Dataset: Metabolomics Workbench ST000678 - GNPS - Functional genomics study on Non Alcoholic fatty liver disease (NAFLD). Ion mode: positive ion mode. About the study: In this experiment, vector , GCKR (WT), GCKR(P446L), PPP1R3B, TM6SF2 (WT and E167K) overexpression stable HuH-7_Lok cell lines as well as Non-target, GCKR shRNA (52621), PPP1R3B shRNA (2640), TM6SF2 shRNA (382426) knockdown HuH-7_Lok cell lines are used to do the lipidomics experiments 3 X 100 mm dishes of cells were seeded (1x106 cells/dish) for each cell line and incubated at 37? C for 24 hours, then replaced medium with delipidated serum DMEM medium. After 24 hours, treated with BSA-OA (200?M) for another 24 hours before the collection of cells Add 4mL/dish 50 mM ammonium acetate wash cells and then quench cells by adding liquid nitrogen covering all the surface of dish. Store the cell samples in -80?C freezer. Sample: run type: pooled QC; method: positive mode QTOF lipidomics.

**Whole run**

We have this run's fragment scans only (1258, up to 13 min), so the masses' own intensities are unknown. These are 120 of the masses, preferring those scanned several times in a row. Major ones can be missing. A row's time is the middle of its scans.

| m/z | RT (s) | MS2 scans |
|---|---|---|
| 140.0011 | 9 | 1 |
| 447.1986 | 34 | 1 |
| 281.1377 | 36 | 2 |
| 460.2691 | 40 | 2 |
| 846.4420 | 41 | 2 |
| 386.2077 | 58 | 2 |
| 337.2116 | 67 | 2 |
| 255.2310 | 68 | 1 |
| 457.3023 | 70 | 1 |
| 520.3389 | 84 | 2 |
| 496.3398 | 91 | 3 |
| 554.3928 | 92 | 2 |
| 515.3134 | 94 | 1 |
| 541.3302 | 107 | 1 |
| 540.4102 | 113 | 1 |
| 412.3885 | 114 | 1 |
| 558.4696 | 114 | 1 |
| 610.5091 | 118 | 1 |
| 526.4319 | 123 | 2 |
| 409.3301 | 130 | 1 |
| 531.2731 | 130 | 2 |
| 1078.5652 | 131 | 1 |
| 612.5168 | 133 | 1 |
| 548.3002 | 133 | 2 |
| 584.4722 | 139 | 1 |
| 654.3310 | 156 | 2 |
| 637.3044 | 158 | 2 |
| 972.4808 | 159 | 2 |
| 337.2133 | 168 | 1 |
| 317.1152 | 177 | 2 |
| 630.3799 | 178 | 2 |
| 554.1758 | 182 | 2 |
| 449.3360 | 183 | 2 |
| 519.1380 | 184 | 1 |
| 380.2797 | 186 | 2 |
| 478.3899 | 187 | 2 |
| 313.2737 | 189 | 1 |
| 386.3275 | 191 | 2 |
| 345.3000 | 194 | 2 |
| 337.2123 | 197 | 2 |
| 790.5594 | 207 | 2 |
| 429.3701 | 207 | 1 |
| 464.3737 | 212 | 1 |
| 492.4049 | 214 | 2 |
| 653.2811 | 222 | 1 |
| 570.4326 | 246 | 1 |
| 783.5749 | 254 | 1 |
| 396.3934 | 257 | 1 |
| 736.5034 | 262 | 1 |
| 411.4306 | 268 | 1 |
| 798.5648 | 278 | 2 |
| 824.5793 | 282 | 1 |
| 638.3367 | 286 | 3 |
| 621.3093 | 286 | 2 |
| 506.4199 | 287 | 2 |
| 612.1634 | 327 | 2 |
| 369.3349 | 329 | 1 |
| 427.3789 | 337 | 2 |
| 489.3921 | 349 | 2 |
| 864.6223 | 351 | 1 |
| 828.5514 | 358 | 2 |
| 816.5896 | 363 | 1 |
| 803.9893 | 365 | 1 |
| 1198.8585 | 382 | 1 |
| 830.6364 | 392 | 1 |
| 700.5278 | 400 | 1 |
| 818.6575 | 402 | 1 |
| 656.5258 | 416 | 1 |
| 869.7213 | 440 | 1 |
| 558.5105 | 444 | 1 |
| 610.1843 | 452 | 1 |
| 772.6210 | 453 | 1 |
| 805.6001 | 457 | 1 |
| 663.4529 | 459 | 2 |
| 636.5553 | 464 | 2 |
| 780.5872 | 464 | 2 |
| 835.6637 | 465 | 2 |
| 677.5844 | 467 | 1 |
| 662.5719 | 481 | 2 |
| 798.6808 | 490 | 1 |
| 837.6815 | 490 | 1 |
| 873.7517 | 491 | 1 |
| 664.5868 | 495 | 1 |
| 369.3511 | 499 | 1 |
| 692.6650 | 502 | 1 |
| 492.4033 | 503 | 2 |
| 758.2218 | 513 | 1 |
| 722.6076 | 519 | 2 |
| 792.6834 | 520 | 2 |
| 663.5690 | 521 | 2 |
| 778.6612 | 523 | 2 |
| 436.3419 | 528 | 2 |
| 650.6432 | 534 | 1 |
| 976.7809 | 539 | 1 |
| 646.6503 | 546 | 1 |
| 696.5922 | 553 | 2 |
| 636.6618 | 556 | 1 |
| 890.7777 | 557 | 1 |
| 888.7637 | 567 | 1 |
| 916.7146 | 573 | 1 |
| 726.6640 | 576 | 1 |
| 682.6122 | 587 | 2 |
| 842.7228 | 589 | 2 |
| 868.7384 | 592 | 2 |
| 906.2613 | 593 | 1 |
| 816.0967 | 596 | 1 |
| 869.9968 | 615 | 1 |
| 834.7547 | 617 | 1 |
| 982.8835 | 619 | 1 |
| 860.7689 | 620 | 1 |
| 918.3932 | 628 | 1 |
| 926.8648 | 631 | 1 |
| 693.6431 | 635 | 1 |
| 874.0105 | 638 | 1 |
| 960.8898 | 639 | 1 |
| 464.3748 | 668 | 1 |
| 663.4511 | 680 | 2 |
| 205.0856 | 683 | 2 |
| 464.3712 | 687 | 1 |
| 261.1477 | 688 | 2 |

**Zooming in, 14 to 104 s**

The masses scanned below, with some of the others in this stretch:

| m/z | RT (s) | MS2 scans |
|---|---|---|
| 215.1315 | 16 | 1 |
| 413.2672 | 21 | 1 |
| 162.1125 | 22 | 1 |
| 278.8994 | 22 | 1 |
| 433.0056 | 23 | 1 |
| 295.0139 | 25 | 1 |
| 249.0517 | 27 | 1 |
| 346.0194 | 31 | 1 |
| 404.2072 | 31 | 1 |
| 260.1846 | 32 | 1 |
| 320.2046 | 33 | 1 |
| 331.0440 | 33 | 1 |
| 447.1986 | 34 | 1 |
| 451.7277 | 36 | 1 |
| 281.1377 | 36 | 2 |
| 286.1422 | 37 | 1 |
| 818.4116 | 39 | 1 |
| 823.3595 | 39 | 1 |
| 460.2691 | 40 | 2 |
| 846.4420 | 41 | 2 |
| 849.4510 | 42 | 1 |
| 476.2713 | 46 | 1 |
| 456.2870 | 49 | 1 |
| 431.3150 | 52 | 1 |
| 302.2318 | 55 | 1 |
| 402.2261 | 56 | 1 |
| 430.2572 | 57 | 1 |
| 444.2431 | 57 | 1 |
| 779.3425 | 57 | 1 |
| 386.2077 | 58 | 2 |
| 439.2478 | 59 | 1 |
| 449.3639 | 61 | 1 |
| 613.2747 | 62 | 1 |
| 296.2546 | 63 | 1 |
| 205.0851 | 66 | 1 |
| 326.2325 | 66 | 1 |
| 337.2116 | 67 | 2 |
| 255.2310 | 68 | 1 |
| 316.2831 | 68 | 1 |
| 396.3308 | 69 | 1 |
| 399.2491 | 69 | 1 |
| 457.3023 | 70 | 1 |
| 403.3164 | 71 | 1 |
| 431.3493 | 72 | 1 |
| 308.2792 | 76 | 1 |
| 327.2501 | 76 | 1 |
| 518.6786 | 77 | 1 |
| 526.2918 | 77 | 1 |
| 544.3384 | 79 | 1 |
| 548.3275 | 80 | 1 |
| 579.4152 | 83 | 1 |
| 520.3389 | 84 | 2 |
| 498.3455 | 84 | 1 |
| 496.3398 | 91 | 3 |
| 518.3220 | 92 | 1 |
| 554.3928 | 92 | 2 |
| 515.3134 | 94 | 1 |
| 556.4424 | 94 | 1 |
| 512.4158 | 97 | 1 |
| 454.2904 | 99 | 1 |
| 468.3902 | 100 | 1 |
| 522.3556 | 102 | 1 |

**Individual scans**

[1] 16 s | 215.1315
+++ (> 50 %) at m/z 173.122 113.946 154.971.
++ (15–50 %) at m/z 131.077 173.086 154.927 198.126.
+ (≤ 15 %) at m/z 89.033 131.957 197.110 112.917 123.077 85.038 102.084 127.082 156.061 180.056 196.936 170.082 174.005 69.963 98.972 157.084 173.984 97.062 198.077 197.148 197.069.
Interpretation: Neutral losses: C2H2O to 173.122.

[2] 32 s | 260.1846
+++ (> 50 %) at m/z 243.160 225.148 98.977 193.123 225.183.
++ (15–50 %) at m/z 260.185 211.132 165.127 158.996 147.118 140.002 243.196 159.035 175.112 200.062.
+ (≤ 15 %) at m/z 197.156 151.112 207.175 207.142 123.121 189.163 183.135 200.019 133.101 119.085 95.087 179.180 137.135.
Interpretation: Ion formula probably C13H26NO4+. Confidence 0.69.
Peak assignments:
m/z 119.085 C9H11+
m/z 133.101 C10H13+
m/z 151.112 C10H15O+
m/z 165.127 C11H17O+
m/z 175.112 C12H15O+
m/z 193.123 C12H17O2+
m/z 211.132 C12H19O3+
m/z 225.148 C13H21O3+
m/z 243.160 C13H23O4+
m/z 260.185 C13H26NO4+ (precursor)

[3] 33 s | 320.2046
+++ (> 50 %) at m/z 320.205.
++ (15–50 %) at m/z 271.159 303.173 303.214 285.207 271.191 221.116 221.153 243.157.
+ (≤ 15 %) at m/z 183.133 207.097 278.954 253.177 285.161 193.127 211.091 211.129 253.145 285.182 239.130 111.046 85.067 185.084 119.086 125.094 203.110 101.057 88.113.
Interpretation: Low-mass fragments fit 119.086 C9H11+, 88.113 C5H14N+.

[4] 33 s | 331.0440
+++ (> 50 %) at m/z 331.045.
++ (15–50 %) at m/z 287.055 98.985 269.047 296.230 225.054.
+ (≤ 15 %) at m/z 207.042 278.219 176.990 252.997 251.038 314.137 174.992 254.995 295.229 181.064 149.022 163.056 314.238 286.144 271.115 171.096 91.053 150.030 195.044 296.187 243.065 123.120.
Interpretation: Ion formula probably C16H11O8+.

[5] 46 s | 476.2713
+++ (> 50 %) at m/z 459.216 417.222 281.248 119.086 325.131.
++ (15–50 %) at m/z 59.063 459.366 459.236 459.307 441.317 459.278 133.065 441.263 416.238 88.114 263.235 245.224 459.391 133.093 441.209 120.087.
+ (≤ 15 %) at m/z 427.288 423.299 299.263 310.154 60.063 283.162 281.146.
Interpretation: Low-mass fragments fit 119.086 C9H11+.

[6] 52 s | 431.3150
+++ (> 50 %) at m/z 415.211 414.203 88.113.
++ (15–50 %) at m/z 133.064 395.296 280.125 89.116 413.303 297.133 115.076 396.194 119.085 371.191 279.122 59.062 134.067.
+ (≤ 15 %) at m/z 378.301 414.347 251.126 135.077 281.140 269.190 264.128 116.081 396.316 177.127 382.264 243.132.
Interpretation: Ion formula probably C27H43O4+. This spectrum alone may not be enough to confirm it.

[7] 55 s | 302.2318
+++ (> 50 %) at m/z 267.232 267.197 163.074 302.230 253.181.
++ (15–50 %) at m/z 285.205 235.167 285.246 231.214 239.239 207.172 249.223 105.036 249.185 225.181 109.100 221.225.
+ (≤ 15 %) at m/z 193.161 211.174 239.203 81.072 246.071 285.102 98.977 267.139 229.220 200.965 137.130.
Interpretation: Ion formula probably C16H32NO4+.

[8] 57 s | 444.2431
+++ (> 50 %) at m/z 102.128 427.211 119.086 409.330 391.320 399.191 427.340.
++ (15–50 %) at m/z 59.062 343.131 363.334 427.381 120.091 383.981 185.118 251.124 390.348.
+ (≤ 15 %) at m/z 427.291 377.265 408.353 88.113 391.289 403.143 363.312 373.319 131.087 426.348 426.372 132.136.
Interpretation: Low-mass fragments fit 119.086 C9H11+, 102.128 C6H16N+, 88.113 C5H14N+.

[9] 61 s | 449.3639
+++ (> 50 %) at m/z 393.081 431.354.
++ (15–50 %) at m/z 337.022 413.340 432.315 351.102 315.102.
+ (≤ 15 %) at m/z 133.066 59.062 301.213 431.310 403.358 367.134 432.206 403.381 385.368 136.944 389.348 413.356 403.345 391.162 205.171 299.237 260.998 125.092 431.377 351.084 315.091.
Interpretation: Neutral losses: H2O to 431.354, CH2O2 to 403.358.

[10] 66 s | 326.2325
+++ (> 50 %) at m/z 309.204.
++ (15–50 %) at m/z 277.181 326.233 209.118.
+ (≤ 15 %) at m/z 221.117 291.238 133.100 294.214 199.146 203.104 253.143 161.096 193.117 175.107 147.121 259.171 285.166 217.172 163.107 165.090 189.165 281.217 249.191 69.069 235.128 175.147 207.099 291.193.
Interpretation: Ion formula probably C18H32NO4+. This spectrum alone may not be enough to confirm it. Confidence 0.61.
Peak assignments:
m/z 161.096 C11H13O+
m/z 209.118 C12H17O3+
m/z 253.143 C14H21O4+
m/z 277.181 C17H25O3+
m/z 309.204 C18H29O4+
m/z 326.233 C18H32NO4+ (precursor)

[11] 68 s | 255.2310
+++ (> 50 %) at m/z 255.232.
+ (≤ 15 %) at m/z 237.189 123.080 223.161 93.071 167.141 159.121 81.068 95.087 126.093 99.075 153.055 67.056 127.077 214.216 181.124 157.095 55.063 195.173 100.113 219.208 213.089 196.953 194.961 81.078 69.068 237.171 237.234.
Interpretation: Ion formula probably C16H31O2+. A better scan would help confirm this.

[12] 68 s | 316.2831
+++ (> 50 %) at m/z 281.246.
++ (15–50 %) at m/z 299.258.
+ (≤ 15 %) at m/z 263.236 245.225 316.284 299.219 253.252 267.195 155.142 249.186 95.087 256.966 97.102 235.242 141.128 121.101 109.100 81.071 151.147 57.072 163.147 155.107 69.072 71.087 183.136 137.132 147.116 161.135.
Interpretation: Ion C18H38NO3+, likely [M+NH4]+ of C18H34O3; structure open. Confidence 0.97. Likely class: Fatty Acyls.
Structure candidates for C18H34O3 [M+NH4]+, most likely first:
10-Oxooctadecanoic acid, CCCCCCCCC(=O)CCCCCCCCC(=O)O (0.19)
FA 18:1+1O, CCCCCCCCC1OC1CCCCCCCC(=O)O (0.13)
9-Oxooctadecanoic acid, CCCCCCCCCC(=O)CCCCCCCC(=O)O (0.10)
8-oxo-octadecanoic acid, CCCCCCCCCCC(=O)CCCCCCC(=O)O (0.03)
12-Oxooctadecanoic acid, CCCCCCC(=O)CCCCCCCCCCC(=O)O (0.03)
not listed (0.52)
Peak assignments:
m/z 245.225 C18H29+
m/z 253.252 C17H33O+
m/z 263.236 C18H31O+
m/z 281.246 C18H33O2+
m/z 299.258 C18H35O3+
m/z 316.284 C18H38NO3+ (precursor)

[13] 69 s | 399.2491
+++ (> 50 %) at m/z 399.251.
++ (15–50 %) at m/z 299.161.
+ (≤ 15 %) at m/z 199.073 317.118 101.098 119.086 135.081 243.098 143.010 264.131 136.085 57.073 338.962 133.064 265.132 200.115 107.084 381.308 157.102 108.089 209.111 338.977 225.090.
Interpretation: Formula C18H39O7P, ion [M+H]+. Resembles Tri(butoxyethyl)phosphate (CCCCOCCOP(=O)(OCCOCCCC)OCCOCCCC) but not peak for peak; possibly an isomer. Could also be CCCCOC(C)OP(=O)(OC(C)OCCCC)OC(C)OCCCC. Compound class: Organic acids and derivatives / Organic phosphoric acids and derivatives.
Peak assignments:
m/z 143.010 C2H8O5P+
m/z 199.073 C6H16O5P+
m/z 243.098 C8H20O6P+
m/z 299.161 C12H28O6P+
m/z 399.251 C18H40O7P+ (precursor)

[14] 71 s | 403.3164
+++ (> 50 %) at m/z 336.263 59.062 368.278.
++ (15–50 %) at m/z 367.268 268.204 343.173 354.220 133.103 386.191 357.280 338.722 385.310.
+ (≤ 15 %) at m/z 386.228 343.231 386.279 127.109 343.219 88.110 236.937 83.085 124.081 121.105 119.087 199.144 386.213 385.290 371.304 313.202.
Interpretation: Neutral losses: H2O + NH3 to 368.278. Low-mass fragments fit 83.085 C6H11+.

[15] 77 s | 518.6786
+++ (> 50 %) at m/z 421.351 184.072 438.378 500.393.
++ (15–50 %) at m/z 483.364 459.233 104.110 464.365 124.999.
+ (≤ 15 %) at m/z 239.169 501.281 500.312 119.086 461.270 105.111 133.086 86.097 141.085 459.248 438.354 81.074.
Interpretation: Low-mass fragments fit 133.086 C6H13O3+, 119.086 C9H11+, 86.097 C5H12N+.

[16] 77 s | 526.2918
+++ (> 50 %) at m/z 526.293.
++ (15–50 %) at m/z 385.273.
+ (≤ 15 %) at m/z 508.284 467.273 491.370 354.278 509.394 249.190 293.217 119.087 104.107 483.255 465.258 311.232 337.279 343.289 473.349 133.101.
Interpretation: Level 3: LPE 22:6 | C27H44NO7P | [M+H]+. Double-bond position and branching are not determined.
Peak assignments:
m/z 385.273 C25H37O3+
m/z 508.284 C27H43NO6P+
m/z 526.293 C27H45NO7P+ (precursor)

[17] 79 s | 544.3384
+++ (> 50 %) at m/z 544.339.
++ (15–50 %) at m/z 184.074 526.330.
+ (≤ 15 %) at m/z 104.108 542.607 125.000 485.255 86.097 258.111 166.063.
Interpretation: Level 3: LPC 20:4 | C28H50NO7P | [M+H]+. Double-bond position and branching are not determined.
Peak assignments:
m/z 104.108 C5H14NO+
m/z 125.000 C2H6O4P+
m/z 184.074 C5H15NO4P+
m/z 526.330 C28H49NO6P+
m/z 544.339 C28H51NO7P+ (precursor)

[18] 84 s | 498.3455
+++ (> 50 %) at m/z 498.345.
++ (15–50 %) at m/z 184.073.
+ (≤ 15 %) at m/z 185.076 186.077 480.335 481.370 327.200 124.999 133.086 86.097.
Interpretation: The ion is C24H51NO7P+. Confidence 0.93. Likely class: Glycerophospholipids. The selected precursor is its M+2 isotope peak.

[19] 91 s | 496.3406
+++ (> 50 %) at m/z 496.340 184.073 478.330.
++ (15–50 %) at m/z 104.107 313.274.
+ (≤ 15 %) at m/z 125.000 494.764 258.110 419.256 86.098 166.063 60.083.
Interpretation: Fragments are those of a lysophosphatidylcholine. Mass fits LPC 16:0, C24H50NO7P, as [M+H]+.
Peak assignments:
m/z 104.107 C5H14NO+
m/z 125.000 C2H6O4P+
m/z 166.063 C5H13NO3P+
m/z 184.073 C5H15NO4P+
m/z 258.110 C8H21NO6P+
m/z 313.274 C19H37O3+
m/z 419.256 C21H40O6P+
m/z 478.330 C24H49NO6P+
m/z 496.340 C24H51NO7P+ (precursor)

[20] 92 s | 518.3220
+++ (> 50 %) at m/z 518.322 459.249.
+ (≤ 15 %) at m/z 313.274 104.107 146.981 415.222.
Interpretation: Comes out with scan 19, and together they fit one molecule, C24H50NO7P, as [M+H]+ there and [M+Na]+ here. [M+Na]+ of LPC 16:0, C24H50NO7P; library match, given at the level the spectrum supports.
Peak assignments:
m/z 104.107 C5H14NO+
m/z 313.274 C19H37O3+
m/z 459.249 C21H41NaO7P+
m/z 518.322 C24H50NNaO7P+ (precursor)

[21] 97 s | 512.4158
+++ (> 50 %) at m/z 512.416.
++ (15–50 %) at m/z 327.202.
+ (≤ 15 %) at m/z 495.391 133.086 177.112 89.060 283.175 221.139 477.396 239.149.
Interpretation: Ion C26H58NO8+, likely [M+NH4]+ of C26H54O8; structure open. Confidence 0.97. Likely class: Organooxygen compounds.
Structure candidates for C26H54O8 [M+NH4]+, most likely first:
Dodecylheptaglycol, CCCCCCCCCCCCOCCOCCOCCOCCOCCOCCOCCO (0.18)
CCCCCCCCCCC(C)OCCOCCOCCOCCOCCOCCOCCO (in silico) (0.07)
CCCCCCCC(CCCC)OCCOCCOCCOCCOCCOCCOCCO (0.06)
not listed (0.69)
Peak assignments:
m/z 89.060 C4H9O2+
m/z 133.086 C6H13O3+
m/z 177.112 C8H17O4+
m/z 327.202 C14H31O8+
m/z 495.391 C26H55O8+
m/z 512.416 C26H58NO8+ (precursor)

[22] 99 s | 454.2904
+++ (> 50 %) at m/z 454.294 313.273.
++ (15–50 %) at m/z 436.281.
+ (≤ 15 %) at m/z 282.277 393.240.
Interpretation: lysophosphatidylethanolamine; LPE 16:0; C21H44NO7P; [M+H]+. The spectrum gives chain length, not branching or attachment site.
Peak assignments:
m/z 282.277 C18H36NO+
m/z 313.273 C19H37O3+
m/z 393.240 C19H38O6P+
m/z 436.281 C21H43NO6P+
m/z 454.294 C21H45NO7P+ (precursor)

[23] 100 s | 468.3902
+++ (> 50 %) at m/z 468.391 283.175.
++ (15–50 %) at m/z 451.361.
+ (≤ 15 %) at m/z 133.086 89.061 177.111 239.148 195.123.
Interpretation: Ion C24H54NO7+, likely [M+NH4]+ of C24H50O7; structure open. Confidence 0.98. Likely class: Organooxygen compounds.
Structure candidates for C24H50O7 [M+NH4]+, most likely first:
Hexaethylene glycol monododecyl ether, CCCCCCCCCCCCOCCOCCOCCOCCOCCOCCO (0.45)
CCCCCCCCCCC(C)OCCOCCOCCOCCOCCOCCO (in silico) (0.04)
CCCCCCCC(CCCC)OCCOCCOCCOCCOCCOCCO (0.03)
not listed (0.48)
Peak assignments:
m/z 283.175 C12H27O7+
m/z 451.361 C24H51O7+
m/z 468.391 C24H54NO7+ (precursor)

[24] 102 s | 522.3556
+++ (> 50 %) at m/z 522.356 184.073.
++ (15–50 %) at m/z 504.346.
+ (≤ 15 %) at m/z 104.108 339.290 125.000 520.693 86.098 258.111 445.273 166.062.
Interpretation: Lipid: LPC 18:1 (C26H52NO7P, [M+H]+). The chain is known only by its carbons and double bonds.
Peak assignments:
m/z 104.108 C5H14NO+
m/z 125.000 C2H6O4P+
m/z 184.073 C5H15NO4P+
m/z 339.290 C21H39O3+
m/z 504.346 C26H51NO6P+
m/z 522.356 C26H53NO7P+ (precursor)

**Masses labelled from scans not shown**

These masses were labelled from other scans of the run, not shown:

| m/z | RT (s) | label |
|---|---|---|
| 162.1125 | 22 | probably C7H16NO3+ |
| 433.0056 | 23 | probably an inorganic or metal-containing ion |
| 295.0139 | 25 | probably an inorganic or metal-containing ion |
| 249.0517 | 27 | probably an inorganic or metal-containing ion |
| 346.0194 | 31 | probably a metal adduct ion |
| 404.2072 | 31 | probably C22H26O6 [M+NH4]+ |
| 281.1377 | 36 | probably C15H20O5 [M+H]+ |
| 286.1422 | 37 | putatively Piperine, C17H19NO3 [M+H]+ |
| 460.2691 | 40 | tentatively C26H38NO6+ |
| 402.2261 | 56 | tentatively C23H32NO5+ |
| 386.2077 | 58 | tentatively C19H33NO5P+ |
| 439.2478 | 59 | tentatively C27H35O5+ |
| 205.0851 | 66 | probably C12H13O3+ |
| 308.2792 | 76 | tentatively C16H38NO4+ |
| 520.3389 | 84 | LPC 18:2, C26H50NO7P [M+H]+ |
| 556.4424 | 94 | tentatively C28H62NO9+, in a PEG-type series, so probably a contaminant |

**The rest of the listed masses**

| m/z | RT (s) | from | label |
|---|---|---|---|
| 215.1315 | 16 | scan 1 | unknown |
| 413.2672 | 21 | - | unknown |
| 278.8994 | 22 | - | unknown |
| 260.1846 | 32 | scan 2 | tentatively C13H26NO4+ |
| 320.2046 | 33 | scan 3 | unknown |
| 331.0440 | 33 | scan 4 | tentatively C16H11O8+ |
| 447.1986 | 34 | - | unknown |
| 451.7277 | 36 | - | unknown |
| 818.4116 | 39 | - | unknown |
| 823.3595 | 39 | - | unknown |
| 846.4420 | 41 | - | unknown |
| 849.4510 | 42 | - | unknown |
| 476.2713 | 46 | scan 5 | unknown |
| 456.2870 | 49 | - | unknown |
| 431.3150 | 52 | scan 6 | tentatively C27H43O4+ |
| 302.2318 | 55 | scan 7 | tentatively C16H32NO4+ |
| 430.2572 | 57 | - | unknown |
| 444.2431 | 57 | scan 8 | unknown |
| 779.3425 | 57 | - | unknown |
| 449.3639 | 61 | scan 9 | unknown |
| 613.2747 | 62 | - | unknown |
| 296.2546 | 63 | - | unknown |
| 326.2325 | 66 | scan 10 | tentatively C18H32NO4+ |
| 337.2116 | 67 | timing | probably [M+K]+ of the molecule that gives 316.2831 (C18H34O3) |
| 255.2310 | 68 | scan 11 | tentatively C16H31O2+ |
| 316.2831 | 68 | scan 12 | probably C18H34O3 [M+NH4]+ |
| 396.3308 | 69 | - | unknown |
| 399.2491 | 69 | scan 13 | tentatively Tri(butoxyethyl)phosphate or an isomer, C18H39O7P [M+H]+, usually a lab contaminant |
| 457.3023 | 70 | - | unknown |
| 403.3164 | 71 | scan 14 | unknown |
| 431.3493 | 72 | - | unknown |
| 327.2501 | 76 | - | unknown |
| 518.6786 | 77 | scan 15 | unknown |
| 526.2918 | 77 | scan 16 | LPE 22:6, C27H44NO7P [M+H]+ |
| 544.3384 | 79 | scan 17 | LPC 20:4, C28H50NO7P [M+H]+ |
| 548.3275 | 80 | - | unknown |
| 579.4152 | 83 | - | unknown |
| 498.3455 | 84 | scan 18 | perhaps an isotope peak of C24H51NO7P+ |
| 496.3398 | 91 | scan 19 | LPC 16:0, C24H50NO7P [M+H]+ |
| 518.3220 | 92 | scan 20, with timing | probably [M+Na]+ of the molecule that gives 496.3398 (LPC 16:0) |
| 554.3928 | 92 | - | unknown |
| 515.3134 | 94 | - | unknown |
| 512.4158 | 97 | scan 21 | probably C26H54O8 [M+NH4]+, in a PEG-type series, so probably a contaminant |
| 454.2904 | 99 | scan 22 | LPE 16:0, C21H44NO7P [M+H]+ |
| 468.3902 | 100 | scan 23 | probably C24H50O7 [M+NH4]+, in a PEG-type series, so probably a contaminant |
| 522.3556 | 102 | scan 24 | LPC 18:1, C26H52NO7P [M+H]+ |

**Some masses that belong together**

- At 68 s, 2 masses probably come from one molecule, C18H34O3: 316.2831 [M+NH4]+ and 337.2116 [M+K]+.
- At 91 s, 2 masses probably come from one molecule, LPC 16:0 (C24H50NO7P): 496.3398 [M+H]+ and 518.3220 [M+Na]+.